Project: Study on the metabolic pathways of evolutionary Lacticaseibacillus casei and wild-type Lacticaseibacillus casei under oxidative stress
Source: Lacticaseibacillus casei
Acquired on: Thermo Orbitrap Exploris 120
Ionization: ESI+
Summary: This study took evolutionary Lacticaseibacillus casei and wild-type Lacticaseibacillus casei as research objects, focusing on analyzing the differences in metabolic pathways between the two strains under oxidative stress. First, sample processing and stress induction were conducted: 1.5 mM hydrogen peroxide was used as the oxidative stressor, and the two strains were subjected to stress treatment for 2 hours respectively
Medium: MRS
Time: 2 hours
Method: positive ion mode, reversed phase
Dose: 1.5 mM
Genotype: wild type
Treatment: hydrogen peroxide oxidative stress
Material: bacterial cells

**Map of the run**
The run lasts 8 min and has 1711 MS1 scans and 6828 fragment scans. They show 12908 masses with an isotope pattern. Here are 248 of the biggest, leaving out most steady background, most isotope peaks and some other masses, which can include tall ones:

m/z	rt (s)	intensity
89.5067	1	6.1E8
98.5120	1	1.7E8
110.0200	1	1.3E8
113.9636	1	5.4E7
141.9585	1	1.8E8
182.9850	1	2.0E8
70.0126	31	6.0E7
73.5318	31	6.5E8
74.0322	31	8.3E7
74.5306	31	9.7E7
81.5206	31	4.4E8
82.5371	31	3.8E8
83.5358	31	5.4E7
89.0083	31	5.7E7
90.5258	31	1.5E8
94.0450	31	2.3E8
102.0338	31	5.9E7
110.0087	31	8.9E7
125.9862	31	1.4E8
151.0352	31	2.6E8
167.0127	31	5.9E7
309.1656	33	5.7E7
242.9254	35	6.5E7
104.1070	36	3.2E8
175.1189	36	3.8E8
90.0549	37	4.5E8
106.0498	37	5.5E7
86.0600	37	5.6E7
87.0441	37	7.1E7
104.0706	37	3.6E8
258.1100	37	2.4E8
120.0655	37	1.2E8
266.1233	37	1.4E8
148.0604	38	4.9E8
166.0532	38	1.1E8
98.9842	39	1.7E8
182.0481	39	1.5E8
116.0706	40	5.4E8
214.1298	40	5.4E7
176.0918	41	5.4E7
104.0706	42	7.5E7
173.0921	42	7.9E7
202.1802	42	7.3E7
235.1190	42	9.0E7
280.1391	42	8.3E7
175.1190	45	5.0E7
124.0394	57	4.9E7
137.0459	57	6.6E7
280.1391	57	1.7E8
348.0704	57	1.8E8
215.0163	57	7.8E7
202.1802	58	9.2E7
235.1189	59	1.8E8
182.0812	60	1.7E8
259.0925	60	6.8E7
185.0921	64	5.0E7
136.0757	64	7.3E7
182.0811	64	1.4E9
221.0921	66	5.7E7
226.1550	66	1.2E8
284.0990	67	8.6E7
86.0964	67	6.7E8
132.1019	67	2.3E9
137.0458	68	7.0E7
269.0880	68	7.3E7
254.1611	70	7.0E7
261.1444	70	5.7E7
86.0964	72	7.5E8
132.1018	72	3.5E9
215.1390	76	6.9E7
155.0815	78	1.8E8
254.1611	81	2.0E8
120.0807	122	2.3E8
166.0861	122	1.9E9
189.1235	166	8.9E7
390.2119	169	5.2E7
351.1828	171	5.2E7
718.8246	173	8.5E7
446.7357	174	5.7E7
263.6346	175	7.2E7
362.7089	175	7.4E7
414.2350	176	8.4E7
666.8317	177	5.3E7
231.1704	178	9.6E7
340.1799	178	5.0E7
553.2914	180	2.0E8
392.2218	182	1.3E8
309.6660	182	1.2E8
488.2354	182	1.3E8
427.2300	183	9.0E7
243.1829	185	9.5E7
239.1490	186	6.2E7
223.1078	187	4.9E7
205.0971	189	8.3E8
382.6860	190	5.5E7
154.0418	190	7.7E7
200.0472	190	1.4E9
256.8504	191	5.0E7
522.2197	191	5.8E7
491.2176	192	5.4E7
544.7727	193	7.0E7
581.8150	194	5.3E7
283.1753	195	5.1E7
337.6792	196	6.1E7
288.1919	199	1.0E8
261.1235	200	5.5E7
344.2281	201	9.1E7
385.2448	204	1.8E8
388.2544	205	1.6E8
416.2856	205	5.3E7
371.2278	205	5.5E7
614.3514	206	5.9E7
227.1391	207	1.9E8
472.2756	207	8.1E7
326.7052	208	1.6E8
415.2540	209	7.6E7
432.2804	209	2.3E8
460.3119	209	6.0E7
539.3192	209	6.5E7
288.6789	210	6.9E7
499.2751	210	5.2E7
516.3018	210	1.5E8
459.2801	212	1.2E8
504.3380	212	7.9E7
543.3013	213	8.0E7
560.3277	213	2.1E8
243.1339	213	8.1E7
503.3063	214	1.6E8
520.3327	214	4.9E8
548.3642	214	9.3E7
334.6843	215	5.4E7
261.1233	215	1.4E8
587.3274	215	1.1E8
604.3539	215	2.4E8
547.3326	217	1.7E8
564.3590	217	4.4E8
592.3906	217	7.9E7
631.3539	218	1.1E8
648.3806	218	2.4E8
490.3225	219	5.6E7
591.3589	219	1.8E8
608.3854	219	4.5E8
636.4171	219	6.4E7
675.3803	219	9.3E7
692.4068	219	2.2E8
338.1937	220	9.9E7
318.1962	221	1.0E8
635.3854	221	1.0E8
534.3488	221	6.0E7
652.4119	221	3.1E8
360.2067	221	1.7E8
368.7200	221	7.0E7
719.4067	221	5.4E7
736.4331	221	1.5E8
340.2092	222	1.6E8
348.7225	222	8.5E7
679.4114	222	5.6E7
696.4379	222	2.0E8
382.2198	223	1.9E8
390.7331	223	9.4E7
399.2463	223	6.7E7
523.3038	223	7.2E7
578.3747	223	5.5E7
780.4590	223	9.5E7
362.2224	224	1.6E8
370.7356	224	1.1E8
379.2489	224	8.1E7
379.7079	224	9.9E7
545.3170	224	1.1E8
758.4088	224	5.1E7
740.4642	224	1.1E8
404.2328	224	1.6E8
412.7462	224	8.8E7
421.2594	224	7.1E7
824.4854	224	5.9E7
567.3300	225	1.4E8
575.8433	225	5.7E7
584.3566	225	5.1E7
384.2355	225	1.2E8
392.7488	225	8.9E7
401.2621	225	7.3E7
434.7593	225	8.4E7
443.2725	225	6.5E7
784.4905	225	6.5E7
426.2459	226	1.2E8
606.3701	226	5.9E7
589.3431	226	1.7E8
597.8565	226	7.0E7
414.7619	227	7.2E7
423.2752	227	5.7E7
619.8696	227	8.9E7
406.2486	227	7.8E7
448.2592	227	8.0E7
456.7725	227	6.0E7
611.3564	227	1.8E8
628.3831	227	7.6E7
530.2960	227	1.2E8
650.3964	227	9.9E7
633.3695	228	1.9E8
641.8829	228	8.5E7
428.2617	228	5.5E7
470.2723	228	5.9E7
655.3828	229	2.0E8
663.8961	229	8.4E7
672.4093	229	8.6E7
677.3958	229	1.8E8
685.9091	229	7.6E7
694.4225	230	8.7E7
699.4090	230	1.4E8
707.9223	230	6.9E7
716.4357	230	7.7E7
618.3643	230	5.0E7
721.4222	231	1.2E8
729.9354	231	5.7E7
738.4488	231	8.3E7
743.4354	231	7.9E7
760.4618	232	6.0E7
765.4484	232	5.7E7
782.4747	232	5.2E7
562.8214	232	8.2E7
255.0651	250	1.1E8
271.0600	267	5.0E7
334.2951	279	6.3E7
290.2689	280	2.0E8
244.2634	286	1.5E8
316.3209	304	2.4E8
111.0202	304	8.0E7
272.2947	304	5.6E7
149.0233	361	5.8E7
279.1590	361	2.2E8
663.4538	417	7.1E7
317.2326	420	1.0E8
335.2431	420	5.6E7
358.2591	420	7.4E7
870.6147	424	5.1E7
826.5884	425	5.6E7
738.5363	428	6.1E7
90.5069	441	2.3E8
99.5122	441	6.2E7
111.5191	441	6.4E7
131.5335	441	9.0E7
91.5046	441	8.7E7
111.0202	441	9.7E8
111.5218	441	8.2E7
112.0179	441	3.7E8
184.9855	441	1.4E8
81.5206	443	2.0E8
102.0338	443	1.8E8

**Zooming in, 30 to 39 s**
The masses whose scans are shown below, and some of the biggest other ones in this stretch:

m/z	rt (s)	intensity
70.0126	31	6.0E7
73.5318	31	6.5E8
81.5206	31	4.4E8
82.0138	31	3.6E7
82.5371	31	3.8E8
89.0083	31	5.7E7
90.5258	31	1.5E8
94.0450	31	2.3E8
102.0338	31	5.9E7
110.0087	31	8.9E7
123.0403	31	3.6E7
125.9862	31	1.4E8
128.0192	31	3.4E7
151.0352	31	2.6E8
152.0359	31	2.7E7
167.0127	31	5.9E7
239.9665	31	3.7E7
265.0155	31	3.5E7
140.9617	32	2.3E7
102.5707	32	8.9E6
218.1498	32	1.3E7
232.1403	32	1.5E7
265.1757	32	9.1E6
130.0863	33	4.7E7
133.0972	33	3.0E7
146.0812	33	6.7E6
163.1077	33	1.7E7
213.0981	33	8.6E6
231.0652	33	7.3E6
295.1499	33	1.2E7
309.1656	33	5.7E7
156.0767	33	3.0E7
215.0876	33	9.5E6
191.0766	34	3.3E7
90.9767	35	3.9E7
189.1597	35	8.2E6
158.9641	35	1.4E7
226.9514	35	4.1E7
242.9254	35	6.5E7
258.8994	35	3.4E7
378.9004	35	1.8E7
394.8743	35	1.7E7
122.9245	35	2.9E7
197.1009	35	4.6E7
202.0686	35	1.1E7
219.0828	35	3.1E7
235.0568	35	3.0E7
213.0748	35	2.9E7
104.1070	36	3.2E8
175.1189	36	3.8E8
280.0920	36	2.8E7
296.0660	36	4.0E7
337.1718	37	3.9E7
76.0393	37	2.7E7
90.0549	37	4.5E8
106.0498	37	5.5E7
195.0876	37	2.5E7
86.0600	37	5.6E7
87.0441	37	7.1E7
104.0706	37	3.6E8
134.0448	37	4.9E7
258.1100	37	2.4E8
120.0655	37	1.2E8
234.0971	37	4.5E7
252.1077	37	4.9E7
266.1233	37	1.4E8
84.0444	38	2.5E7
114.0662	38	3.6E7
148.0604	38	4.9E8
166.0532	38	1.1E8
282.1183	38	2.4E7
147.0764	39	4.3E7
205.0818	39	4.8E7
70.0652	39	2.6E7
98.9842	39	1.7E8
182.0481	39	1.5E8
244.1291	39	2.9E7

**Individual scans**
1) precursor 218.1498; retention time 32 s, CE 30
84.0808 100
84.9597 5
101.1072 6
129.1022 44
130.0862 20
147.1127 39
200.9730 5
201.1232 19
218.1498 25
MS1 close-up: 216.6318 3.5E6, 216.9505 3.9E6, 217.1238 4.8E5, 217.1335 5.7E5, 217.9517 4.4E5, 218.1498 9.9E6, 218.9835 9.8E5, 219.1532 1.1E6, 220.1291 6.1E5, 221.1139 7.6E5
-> The ion is C9H20N3O3+. Likely class: Carboxylic acids and derivatives.
Assigned peaks:
m/z 84.0808 C5H10N+
m/z 101.1072 C5H13N2+
m/z 129.1022 C6H13N2O+
m/z 130.0862 C6H12NO2+
m/z 147.1127 C6H15N2O2+
m/z 201.1232 C9H17N2O3+
m/z 218.1498 C9H20N3O3+ (precursor)

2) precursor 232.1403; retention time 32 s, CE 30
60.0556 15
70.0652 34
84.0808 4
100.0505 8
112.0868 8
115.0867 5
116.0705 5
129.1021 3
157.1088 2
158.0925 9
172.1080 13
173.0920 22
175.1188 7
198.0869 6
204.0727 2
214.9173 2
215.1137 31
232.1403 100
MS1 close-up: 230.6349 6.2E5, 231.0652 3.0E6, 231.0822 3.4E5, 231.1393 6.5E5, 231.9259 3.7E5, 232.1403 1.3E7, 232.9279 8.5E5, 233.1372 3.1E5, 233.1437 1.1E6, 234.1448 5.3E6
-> Tentatively Gly-Arg, N=C(N)NCCCC(NC(=O)CN)C(=O)O or a related isomer (C8H17N5O3, [M+H]+). Likely class: Carboxylic acids and derivatives.
Assigned peaks:
m/z 70.0652 C4H8N+
m/z 84.0808 C5H10N+
m/z 100.0505 C3H6N3O+
m/z 112.0868 C5H10N3+
m/z 115.0867 C5H11N2O+
m/z 116.0705 C5H10NO2+
m/z 129.1021 C6H13N2O+
m/z 157.1088 C6H13N4O+
m/z 158.0925 C6H12N3O2+
m/z 172.1080 C7H14N3O2+
m/z 173.0920 C7H13N2O3+
m/z 175.1188 C6H15N4O2+
m/z 215.1137 C8H15N4O3+
m/z 232.1403 C8H18N5O3+ (precursor)

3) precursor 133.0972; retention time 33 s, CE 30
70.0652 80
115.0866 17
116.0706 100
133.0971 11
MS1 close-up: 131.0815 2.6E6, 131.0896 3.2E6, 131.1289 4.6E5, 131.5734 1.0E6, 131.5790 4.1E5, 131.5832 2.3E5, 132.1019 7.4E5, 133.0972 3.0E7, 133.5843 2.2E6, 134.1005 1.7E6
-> [M+H]+ of C5H12N2O2, probably Ornithine, NCCCC(N)C(=O)O. Likely class: Carboxylic acids and derivatives.
Structure candidates for C5H12N2O2 [M+H]+, most likely first:
Ornithine, NCCCC(N)C(=O)O, p=0.82
none of these, p=0.18
Assigned peaks:
m/z 70.0652 C4H8N+
m/z 115.0866 C5H11N2O+
m/z 116.0706 C5H10NO2+
m/z 133.0971 C5H13N2O2+ (precursor)

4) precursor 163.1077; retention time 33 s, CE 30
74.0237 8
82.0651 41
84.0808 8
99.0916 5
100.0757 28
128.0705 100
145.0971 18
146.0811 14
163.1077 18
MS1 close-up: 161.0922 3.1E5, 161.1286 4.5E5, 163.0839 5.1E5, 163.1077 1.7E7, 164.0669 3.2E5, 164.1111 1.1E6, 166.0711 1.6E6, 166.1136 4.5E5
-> 5-hydroxylysine, C6H14N2O3, [M+H]+, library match (level 2). SMILES C(N)C(O)CCC(N)C(=O)O. Compound class: Organic acids and derivatives > Carboxylic acids and derivatives.
Assigned peaks:
m/z 74.0237 C2H4NO2+
m/z 82.0651 C5H8N+
m/z 84.0808 C5H10N+
m/z 99.0916 C5H11N2+
m/z 100.0757 C5H10NO+
m/z 128.0705 C6H10NO2+
m/z 145.0971 C6H13N2O2+
m/z 146.0811 C6H12NO3+
m/z 163.1077 C6H15N2O3+ (precursor)

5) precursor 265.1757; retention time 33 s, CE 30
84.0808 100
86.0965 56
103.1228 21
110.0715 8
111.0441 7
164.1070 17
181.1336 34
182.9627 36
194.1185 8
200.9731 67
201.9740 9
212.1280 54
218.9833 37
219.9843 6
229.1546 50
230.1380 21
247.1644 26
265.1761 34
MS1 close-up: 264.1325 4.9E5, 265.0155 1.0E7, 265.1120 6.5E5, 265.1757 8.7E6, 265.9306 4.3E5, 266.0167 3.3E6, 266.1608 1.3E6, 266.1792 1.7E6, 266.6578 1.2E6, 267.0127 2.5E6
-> Likely formula C11H24N2O5 ([M+H]+, ion C11H25N2O5+). Likely class: Organooxygen compounds.
Structure candidates for C11H24N2O5 [M+H]+, most likely first:
NCCCCCNCC(=O)C(O)C(O)C(O)CO (in silico), p=0.12
none of these, p=0.88
Assigned peaks:
m/z 84.0808 C5H10N+
m/z 86.0965 C5H12N+
m/z 103.1228 C5H15N2+
m/z 111.0441 C6H7O2+
m/z 164.1070 C10H14NO+
m/z 181.1336 C10H17N2O+
m/z 194.1185 C11H16NO2+
m/z 212.1280 C11H18NO3+
m/z 229.1546 C11H21N2O3+
m/z 230.1380 C11H20NO4+
m/z 247.1644 C11H23N2O4+
m/z 265.1761 C11H25N2O5+ (precursor)

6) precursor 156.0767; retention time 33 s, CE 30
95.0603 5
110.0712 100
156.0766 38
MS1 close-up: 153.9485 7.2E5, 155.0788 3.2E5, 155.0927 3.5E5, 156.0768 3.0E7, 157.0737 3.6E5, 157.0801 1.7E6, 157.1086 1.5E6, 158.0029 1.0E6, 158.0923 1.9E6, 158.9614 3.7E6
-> The ion is C6H10N3O2+. Likely class: Carboxylic acids and derivatives. Possibly formed in the source.
Assigned peaks:
m/z 95.0603 C5H7N2+
m/z 110.0712 C5H8N3+
m/z 156.0766 C6H10N3O2+ (precursor)

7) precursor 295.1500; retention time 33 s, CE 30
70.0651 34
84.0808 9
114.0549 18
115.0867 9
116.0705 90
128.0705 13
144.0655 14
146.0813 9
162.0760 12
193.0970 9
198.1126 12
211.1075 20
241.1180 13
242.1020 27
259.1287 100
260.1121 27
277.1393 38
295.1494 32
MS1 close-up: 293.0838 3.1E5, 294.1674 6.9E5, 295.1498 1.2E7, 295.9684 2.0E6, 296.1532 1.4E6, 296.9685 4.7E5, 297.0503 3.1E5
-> Likely formula C11H22N2O7 ([M+H]+, ion C11H23N2O7+). Likely class: Carboxylic acids and derivatives.
Structure candidates for C11H22N2O7 [M+H]+, most likely first:
NCCCC(NCC(=O)C(O)C(O)C(O)CO)C(=O)O, p=0.15
NC(CCCNCC(=O)C(O)C(O)C(O)CO)C(=O)O (in silico), p=0.12
NC(CCCNCC1(O)OCC(O)C(O)C1O)C(=O)O, p=0.04
none of these, p=0.69
Assigned peaks:
m/z 70.0651 C4H8N+
m/z 84.0808 C5H10N+
m/z 114.0549 C5H8NO2+
m/z 115.0867 C5H11N2O+
m/z 116.0705 C5H10NO2+
m/z 128.0705 C6H10NO2+
m/z 144.0655 C6H10NO3+
m/z 146.0813 C6H12NO3+
m/z 162.0760 C6H12NO4+
m/z 193.0970 C10H13N2O2+
m/z 198.1126 C10H16NO3+
m/z 211.1075 C10H15N2O3+
m/z 241.1180 C11H17N2O4+
m/z 242.1020 C11H16NO5+
m/z 259.1287 C11H19N2O5+
m/z 260.1121 C11H18NO6+
m/z 277.1393 C11H21N2O6+
m/z 295.1494 C11H23N2O7+ (precursor)

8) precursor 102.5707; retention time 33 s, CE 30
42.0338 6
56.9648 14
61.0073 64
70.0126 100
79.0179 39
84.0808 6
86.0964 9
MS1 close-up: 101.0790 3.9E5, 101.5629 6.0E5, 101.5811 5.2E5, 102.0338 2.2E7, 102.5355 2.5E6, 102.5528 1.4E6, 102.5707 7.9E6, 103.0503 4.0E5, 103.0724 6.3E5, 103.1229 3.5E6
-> No confident match or formula. The spectrum may be mixed.

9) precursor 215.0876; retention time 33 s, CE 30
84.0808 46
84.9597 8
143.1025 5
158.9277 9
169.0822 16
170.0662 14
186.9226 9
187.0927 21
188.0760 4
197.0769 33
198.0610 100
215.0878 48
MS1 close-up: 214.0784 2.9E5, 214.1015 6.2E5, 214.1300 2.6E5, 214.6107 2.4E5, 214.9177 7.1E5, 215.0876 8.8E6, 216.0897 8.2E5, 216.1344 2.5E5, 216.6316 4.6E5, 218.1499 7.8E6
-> Mass differences fit NH3 to 198.0610, H2O to 197.0769, CO to 187.0927, CH2O2 to 169.0822.

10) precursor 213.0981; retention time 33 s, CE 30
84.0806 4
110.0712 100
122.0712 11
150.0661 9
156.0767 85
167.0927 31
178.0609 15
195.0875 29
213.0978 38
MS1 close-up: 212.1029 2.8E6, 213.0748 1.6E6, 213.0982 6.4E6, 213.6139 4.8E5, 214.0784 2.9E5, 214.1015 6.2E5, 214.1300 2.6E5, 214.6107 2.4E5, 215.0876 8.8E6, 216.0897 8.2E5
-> Likely Gly-his, NCC(=O)NC(Cc1cnc[nH]1)C(=O)O or a close isomer (C8H12N4O3, [M+H]+). Likely class: Carboxylic acids and derivatives.
Assigned peaks:
m/z 84.0806 C5H10N+
m/z 110.0712 C5H8N3+
m/z 122.0712 C6H8N3+
m/z 150.0661 C7H8N3O+
m/z 156.0767 C6H10N3O2+
m/z 167.0927 C7H11N4O+
m/z 178.0609 C8H8N3O2+
m/z 195.0875 C8H11N4O2+
m/z 213.0978 C8H13N4O3+ (precursor)

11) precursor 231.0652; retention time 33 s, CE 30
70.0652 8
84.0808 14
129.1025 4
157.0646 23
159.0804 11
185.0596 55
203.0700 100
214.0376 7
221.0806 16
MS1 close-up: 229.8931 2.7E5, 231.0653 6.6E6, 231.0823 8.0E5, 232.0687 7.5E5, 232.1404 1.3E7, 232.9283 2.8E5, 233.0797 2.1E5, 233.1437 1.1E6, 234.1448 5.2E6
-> Mass differences fit CO to 203.0700, CH2O2 to 185.0596, C2H2O3 to 157.0646. Small ions: 84.0808 C5H10N+, 70.0652 C4H8N+.

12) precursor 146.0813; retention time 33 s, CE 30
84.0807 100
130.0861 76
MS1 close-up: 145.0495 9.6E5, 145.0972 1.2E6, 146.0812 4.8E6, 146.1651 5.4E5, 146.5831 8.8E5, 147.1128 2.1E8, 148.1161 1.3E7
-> Elutes with scan 4, and the two masses fit one molecule, C6H14N2O3, as [M+H]+ there and [M+H-NH3]+ here. The ion is then C6H12NO3+.
Assigned peaks:
m/z 84.0807 C5H10N+

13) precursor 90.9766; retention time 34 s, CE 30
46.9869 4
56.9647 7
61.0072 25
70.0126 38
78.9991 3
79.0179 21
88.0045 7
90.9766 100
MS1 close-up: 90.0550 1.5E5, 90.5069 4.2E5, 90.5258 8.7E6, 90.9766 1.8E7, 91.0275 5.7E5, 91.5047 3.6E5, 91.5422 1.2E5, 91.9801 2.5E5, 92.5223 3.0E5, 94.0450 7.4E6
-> Mass differences fit CO2 to 46.9869.

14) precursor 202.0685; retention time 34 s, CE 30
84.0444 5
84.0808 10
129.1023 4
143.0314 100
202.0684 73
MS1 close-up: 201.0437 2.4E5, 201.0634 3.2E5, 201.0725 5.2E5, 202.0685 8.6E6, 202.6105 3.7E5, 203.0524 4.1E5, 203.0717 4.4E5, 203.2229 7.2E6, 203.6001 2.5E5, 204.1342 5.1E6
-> Likely formula C6H13NO5 ([M+Na]+, ion C6H13NNaO5+). Likely class: Organooxygen compounds.
Assigned peaks:
m/z 84.0444 C4H6NO+
m/z 84.0808 C5H10N+
m/z 143.0314 C4H8NaO4+
m/z 202.0684 C6H13NNaO5+ (precursor)

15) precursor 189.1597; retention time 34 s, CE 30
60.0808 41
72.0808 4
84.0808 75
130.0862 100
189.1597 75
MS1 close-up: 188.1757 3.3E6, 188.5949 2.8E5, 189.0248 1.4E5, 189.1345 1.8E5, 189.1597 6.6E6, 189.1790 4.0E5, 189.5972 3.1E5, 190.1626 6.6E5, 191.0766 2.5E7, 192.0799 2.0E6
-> The ion is C9H21N2O2+. Likely class: Carboxylic acids and derivatives.
Assigned peaks:
m/z 60.0808 C3H10N+
m/z 72.0808 C4H10N+
m/z 84.0808 C5H10N+
m/z 130.0862 C6H12NO2+
m/z 189.1597 C9H21N2O2+ (precursor)

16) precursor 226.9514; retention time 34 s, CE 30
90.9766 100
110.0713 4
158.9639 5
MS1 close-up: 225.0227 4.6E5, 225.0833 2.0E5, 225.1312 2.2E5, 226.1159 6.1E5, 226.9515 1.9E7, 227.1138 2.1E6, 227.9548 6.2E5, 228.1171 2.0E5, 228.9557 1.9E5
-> Likely salt cluster ion.

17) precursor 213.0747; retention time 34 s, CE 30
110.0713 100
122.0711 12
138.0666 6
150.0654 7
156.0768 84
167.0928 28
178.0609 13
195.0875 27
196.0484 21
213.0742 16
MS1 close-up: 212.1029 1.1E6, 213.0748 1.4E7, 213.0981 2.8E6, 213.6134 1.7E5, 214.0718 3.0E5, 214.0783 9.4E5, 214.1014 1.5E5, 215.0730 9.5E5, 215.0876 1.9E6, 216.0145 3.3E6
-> [M+K]+ of C6H14N4O2; best candidate, uncertain: Arginine, NC(N)=NCCCC(N)C(=O)O. Likely class: Carboxylic acids and derivatives. Another ion of the same compound would help confirm this.
Assigned peaks:
m/z 110.0713 C5H8N3+
m/z 122.0711 C6H8N3+
m/z 138.0666 C6H8N3O+
m/z 156.0768 C6H10N3O2+
m/z 196.0484 C6H11KN3O2+
m/z 213.0742 C6H14KN4O2+ (precursor)

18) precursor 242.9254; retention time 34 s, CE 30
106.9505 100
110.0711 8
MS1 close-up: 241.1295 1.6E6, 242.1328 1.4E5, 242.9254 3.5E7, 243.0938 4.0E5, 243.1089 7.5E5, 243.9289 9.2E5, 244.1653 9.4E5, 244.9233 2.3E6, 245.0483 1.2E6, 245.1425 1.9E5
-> Reads as salt cluster ion (C3H3O6Na3K+).

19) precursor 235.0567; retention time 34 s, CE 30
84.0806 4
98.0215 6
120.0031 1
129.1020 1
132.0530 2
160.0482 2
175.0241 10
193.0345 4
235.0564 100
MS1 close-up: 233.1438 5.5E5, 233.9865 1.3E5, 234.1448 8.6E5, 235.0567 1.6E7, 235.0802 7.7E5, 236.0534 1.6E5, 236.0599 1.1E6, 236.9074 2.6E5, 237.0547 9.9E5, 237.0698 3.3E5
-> The ion is C6H13KN4NaO2+. Another ion of the same compound would help confirm this.
Assigned peaks:
m/z 84.0806 C5H10N+
m/z 98.0215 C2H5NNaO2+
m/z 129.1020 C6H13N2O+
m/z 175.0241 C5H9KN2NaO+
m/z 193.0345 C5H11KN2NaO2+
m/z 235.0564 C6H13KN4NaO2+ (precursor)

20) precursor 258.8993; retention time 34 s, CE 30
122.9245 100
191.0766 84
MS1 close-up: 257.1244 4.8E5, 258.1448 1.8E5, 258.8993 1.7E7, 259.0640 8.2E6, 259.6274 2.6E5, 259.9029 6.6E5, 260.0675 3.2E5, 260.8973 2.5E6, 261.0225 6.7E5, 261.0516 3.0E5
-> Reads as salt cluster ion (C3H3O6Na2K2+).

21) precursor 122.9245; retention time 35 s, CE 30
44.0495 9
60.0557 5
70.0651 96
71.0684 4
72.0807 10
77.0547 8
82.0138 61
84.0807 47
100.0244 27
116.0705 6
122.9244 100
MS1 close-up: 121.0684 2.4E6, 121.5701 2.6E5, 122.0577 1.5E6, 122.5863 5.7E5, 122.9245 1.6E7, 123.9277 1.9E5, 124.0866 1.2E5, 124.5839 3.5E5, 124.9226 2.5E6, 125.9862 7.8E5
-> Unknown.

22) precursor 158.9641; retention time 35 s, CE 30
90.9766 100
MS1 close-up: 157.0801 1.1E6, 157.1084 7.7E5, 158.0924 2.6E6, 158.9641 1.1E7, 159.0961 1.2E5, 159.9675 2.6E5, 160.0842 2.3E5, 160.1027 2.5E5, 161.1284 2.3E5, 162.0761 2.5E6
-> Likely salt cluster ion.

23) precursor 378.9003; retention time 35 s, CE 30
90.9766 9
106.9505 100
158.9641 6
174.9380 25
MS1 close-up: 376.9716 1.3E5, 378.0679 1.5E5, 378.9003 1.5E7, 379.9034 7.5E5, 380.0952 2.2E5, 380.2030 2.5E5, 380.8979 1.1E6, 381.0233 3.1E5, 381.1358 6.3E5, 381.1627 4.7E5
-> Likely inorganic or metal-containing ion.

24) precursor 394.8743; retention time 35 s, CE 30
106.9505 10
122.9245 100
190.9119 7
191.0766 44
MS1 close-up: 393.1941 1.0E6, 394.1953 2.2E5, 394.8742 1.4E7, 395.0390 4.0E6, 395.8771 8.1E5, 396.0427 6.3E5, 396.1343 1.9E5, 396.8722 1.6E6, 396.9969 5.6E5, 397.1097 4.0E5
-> Likely inorganic or metal-containing ion.

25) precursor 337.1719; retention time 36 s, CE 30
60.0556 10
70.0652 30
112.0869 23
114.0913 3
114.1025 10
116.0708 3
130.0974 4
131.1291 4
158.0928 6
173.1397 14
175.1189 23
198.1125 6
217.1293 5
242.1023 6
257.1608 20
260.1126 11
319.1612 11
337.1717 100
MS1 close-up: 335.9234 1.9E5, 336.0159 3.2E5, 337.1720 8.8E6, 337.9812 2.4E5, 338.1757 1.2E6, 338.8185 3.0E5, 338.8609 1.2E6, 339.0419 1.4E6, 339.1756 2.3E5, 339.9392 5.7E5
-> Likely formula C12H24N4O7 ([M+H]+, ion C12H25N4O7+).
Structure candidates for C12H24N4O7 [M+H]+, most likely first:
N2-Fructopyranosylarginine, N=C(N)NCCCC(NCC1(O)OCC(O)C(O)C1O)C(=O)O, p=0.22
NC(N)=NCCCC(NCC(=O)C(O)C(O)C(O)CO)C(=O)O, p=0.09
NC(N)=NCCCC(NC1C(O)OC(CO)C(O)C1O)C(=O)O, p=0.05
none of these, p=0.64
Assigned peaks:
m/z 70.0652 C4H8N+
m/z 112.0869 C5H10N3+
m/z 114.1025 C5H12N3+
m/z 116.0708 C5H10NO2+
m/z 130.0974 C5H12N3O+
m/z 131.1291 C5H15N4+
m/z 158.0928 C6H12N3O2+
m/z 173.1397 C7H17N4O+
m/z 175.1189 C6H15N4O2+
m/z 198.1125 C10H16NO3+
m/z 217.1293 C8H17N4O3+
m/z 242.1023 C11H16NO5+
m/z 257.1608 C11H21N4O3+
m/z 260.1126 C11H18NO6+
m/z 319.1612 C12H23N4O6+
m/z 337.1717 C12H25N4O7+ (precursor)

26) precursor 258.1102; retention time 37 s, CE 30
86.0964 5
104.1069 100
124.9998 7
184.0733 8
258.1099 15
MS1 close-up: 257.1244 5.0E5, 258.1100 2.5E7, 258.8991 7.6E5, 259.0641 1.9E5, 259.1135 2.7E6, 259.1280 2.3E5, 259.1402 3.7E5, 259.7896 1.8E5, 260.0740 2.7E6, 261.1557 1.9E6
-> [M+H]+, C8H20NO6P, OC(CO)COP(=O)([O-])OCC[N+](C)(C)C, Glycero-3-phosphocholine [level 2]. Class: Glycerophospholipids.
Assigned peaks:
m/z 86.0964 C5H12N+
m/z 104.1069 C5H14NO+
m/z 124.9998 C2H6O4P+
m/z 184.0733 C5H15NO4P+
m/z 258.1099 C8H21NO6P+ (precursor)

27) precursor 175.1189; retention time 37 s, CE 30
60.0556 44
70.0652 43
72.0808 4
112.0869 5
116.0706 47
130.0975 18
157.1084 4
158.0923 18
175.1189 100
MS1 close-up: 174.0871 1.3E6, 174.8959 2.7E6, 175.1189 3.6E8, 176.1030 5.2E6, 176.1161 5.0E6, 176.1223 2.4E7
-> Comes out with scan 17, and together they fit one molecule, C6H14N4O2, as [M+K]+ there and [M+H]+ here. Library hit: Arginine; C6H14N4O2; [M+H]+; N=C(N)NCCCC(N)C(=O)O. Class: Organic acids and derivatives / Carboxylic acids and derivatives.
Assigned peaks:
m/z 70.0652 C4H8N+
m/z 72.0808 C4H10N+
m/z 112.0869 C5H10N3+
m/z 116.0706 C5H10NO2+
m/z 130.0975 C5H12N3O+
m/z 157.1084 C6H13N4O+
m/z 158.0923 C6H12N3O2+
m/z 175.1189 C6H15N4O2+ (precursor)

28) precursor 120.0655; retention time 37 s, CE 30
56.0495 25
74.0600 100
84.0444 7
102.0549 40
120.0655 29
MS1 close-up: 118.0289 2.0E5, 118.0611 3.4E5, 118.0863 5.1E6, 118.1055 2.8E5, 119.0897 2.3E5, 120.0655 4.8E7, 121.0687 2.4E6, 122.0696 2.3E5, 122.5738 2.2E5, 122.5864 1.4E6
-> The ion is C4H10NO3+. Likely class: Carboxylic acids and derivatives.
Assigned peaks:
m/z 56.0495 C3H6N+
m/z 74.0600 C3H8NO+
m/z 84.0444 C4H6NO+
m/z 102.0549 C4H8NO2+
m/z 120.0655 C4H10NO3+ (precursor)

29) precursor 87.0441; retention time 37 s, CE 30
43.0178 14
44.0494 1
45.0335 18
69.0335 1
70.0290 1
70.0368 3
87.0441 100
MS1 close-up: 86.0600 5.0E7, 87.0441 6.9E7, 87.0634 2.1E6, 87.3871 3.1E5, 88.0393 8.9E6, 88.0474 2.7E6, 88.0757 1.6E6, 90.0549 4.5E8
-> The ion is C4H7O2+.
Assigned peaks:
m/z 43.0178 C2H3O+
m/z 45.0335 C2H5O+
m/z 69.0335 C4H5O+
m/z 87.0441 C4H7O2+ (precursor)

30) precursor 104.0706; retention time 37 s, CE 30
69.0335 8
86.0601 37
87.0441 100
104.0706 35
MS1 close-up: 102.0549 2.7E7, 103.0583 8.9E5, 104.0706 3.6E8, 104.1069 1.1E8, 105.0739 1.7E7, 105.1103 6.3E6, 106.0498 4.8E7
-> [M+H]+ of C4H9NO2, probably gamma-Aminobutyric acid, NCCCC(=O)O.
Structure candidates for C4H9NO2 [M+H]+, most likely first:
gamma-Aminobutyric acid, NCCCC(=O)O, p=0.74
none of these, p=0.26
Assigned peaks:
m/z 69.0335 C4H5O+
m/z 86.0601 C4H8NO+
m/z 87.0441 C4H7O2+
m/z 104.0706 C4H10NO2+ (precursor)

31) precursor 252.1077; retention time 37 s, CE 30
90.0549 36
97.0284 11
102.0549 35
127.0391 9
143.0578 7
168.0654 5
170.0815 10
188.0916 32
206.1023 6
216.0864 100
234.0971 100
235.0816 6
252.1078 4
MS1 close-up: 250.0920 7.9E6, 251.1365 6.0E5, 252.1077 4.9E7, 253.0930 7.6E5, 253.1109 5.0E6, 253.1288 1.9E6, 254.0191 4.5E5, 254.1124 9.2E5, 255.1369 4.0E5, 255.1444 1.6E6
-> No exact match. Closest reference: a known compound, CC(C)CC(NC(C=O)C(O)C(O)C(O)CO)C(=O)O ([M+H]+ 294.1547), shifted by -42.0470 (-C3H6). Likely C9H17NO7, observed as [M+H]+. The link is tentative.
Assigned peaks:
m/z 90.0549 C3H8NO2+
m/z 97.0284 C5H5O2+
m/z 127.0391 C6H7O3+
m/z 168.0654 C8H10NO3+
m/z 170.0815 C8H12NO3+
m/z 188.0916 C8H14NO4+
m/z 206.1023 C8H16NO5+
m/z 216.0864 C9H14NO5+
m/z 234.0971 C9H16NO6+
m/z 252.1078 C9H18NO7+ (precursor)

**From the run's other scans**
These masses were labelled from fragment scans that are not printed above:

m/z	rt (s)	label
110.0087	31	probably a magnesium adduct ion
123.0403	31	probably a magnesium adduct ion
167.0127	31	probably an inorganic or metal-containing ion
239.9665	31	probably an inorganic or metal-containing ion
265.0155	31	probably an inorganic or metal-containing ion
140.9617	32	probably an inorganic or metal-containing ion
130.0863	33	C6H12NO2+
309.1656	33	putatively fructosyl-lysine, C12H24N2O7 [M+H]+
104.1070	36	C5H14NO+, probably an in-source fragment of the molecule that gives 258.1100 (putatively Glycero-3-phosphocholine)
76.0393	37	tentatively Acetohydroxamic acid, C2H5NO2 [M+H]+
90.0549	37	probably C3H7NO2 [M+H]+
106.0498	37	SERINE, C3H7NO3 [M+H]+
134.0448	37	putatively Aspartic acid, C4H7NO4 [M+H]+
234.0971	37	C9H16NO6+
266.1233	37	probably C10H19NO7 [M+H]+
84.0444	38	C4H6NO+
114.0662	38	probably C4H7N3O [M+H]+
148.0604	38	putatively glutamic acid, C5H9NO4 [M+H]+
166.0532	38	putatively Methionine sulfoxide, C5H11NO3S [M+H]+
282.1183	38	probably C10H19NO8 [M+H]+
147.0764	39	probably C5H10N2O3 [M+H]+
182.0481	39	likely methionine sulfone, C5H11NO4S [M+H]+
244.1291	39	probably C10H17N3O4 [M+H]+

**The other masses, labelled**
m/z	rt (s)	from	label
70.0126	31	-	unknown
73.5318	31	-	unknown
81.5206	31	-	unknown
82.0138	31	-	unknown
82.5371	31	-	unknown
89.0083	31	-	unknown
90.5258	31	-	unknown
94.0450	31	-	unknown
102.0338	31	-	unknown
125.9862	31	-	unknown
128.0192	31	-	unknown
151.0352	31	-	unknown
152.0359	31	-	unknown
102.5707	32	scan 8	unknown
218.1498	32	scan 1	C9H20N3O3+
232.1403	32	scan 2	tentatively Gly-Arg or an isomer, C8H17N5O3 [M+H]+
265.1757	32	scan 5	probably C11H24N2O5 [M+H]+
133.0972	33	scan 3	likely Ornithine, C5H12N2O2 [M+H]+
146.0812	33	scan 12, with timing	probably [M+H-NH3]+ of the molecule that gives 163.1077 (putatively 5-hydroxylysine)
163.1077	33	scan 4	putatively 5-hydroxylysine, C6H14N2O3 [M+H]+
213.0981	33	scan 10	likely Gly-his or an isomer, C8H12N4O3 [M+H]+
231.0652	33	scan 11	unknown
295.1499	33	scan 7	probably C11H22N2O7 [M+H]+
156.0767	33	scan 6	C6H10N3O2+
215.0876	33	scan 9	unknown
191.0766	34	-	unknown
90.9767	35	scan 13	unknown
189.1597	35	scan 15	C9H21N2O2+
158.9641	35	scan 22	probably a salt cluster ion
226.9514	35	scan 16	probably a salt cluster ion
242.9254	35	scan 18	probably a salt cluster ion
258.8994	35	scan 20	probably a salt cluster ion
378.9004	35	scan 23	probably an inorganic or metal-containing ion
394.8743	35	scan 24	probably an inorganic or metal-containing ion
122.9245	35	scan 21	unknown
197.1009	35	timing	probably [M+Na]+ of the molecule that gives 175.1189 (putatively Arginine)
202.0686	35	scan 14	probably C6H13NO5 [M+Na]+
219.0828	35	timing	probably [M+2Na-H]+ of the molecule that gives 175.1189 (putatively Arginine)
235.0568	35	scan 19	probably C6H13KN4NaO2+
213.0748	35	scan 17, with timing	probably [M+K]+ of the molecule that gives 175.1189 (putatively Arginine)
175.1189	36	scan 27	putatively Arginine, C6H14N4O2 [M+H]+
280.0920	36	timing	probably [M+Na]+ of the molecule that gives 258.1100 (putatively Glycero-3-phosphocholine)
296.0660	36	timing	probably [M+K]+ of the molecule that gives 258.1100 (putatively Glycero-3-phosphocholine)
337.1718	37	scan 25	probably C12H24N4O7 [M+H]+
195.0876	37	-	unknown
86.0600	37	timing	probably [M+H-H2O]+ of the molecule that gives 104.0706 (likely gamma-Aminobutyric acid)
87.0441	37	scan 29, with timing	probably [M+H-NH3]+ of the molecule that gives 104.0706 (likely gamma-Aminobutyric acid)
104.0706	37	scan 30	likely gamma-Aminobutyric acid, C4H9NO2 [M+H]+
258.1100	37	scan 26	putatively Glycero-3-phosphocholine, C8H20NO6P [M+H]+
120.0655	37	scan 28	C4H10NO3+
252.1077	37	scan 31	probably C9H17NO7 [M+H]+
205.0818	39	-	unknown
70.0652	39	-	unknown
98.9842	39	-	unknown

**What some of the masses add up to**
- At 33 s, 2 masses probably come from one molecule, putatively 5-hydroxylysine (C6H14N2O3): 163.1077 [M+H]+ and 146.0812 [M+H-NH3]+.
- At 36 s, 4 masses probably come from one molecule, putatively Arginine (C6H14N4O2): 175.1189 [M+H]+, 197.1009 [M+Na]+, 213.0748 [M+K]+ and 219.0828 [M+2Na-H]+.
- At 37 s, 3 masses probably come from one molecule, likely gamma-Aminobutyric acid (C4H9NO2): 104.0706 [M+H]+, 86.0600 [M+H-H2O]+ and 87.0441 [M+H-NH3]+.
- At 37 s, 4 masses probably come from one molecule, putatively Glycero-3-phosphocholine (C8H20NO6P): 258.1100 [M+H]+, 280.0920 [M+Na]+, 296.0660 [M+K]+ and 104.1070 fragment.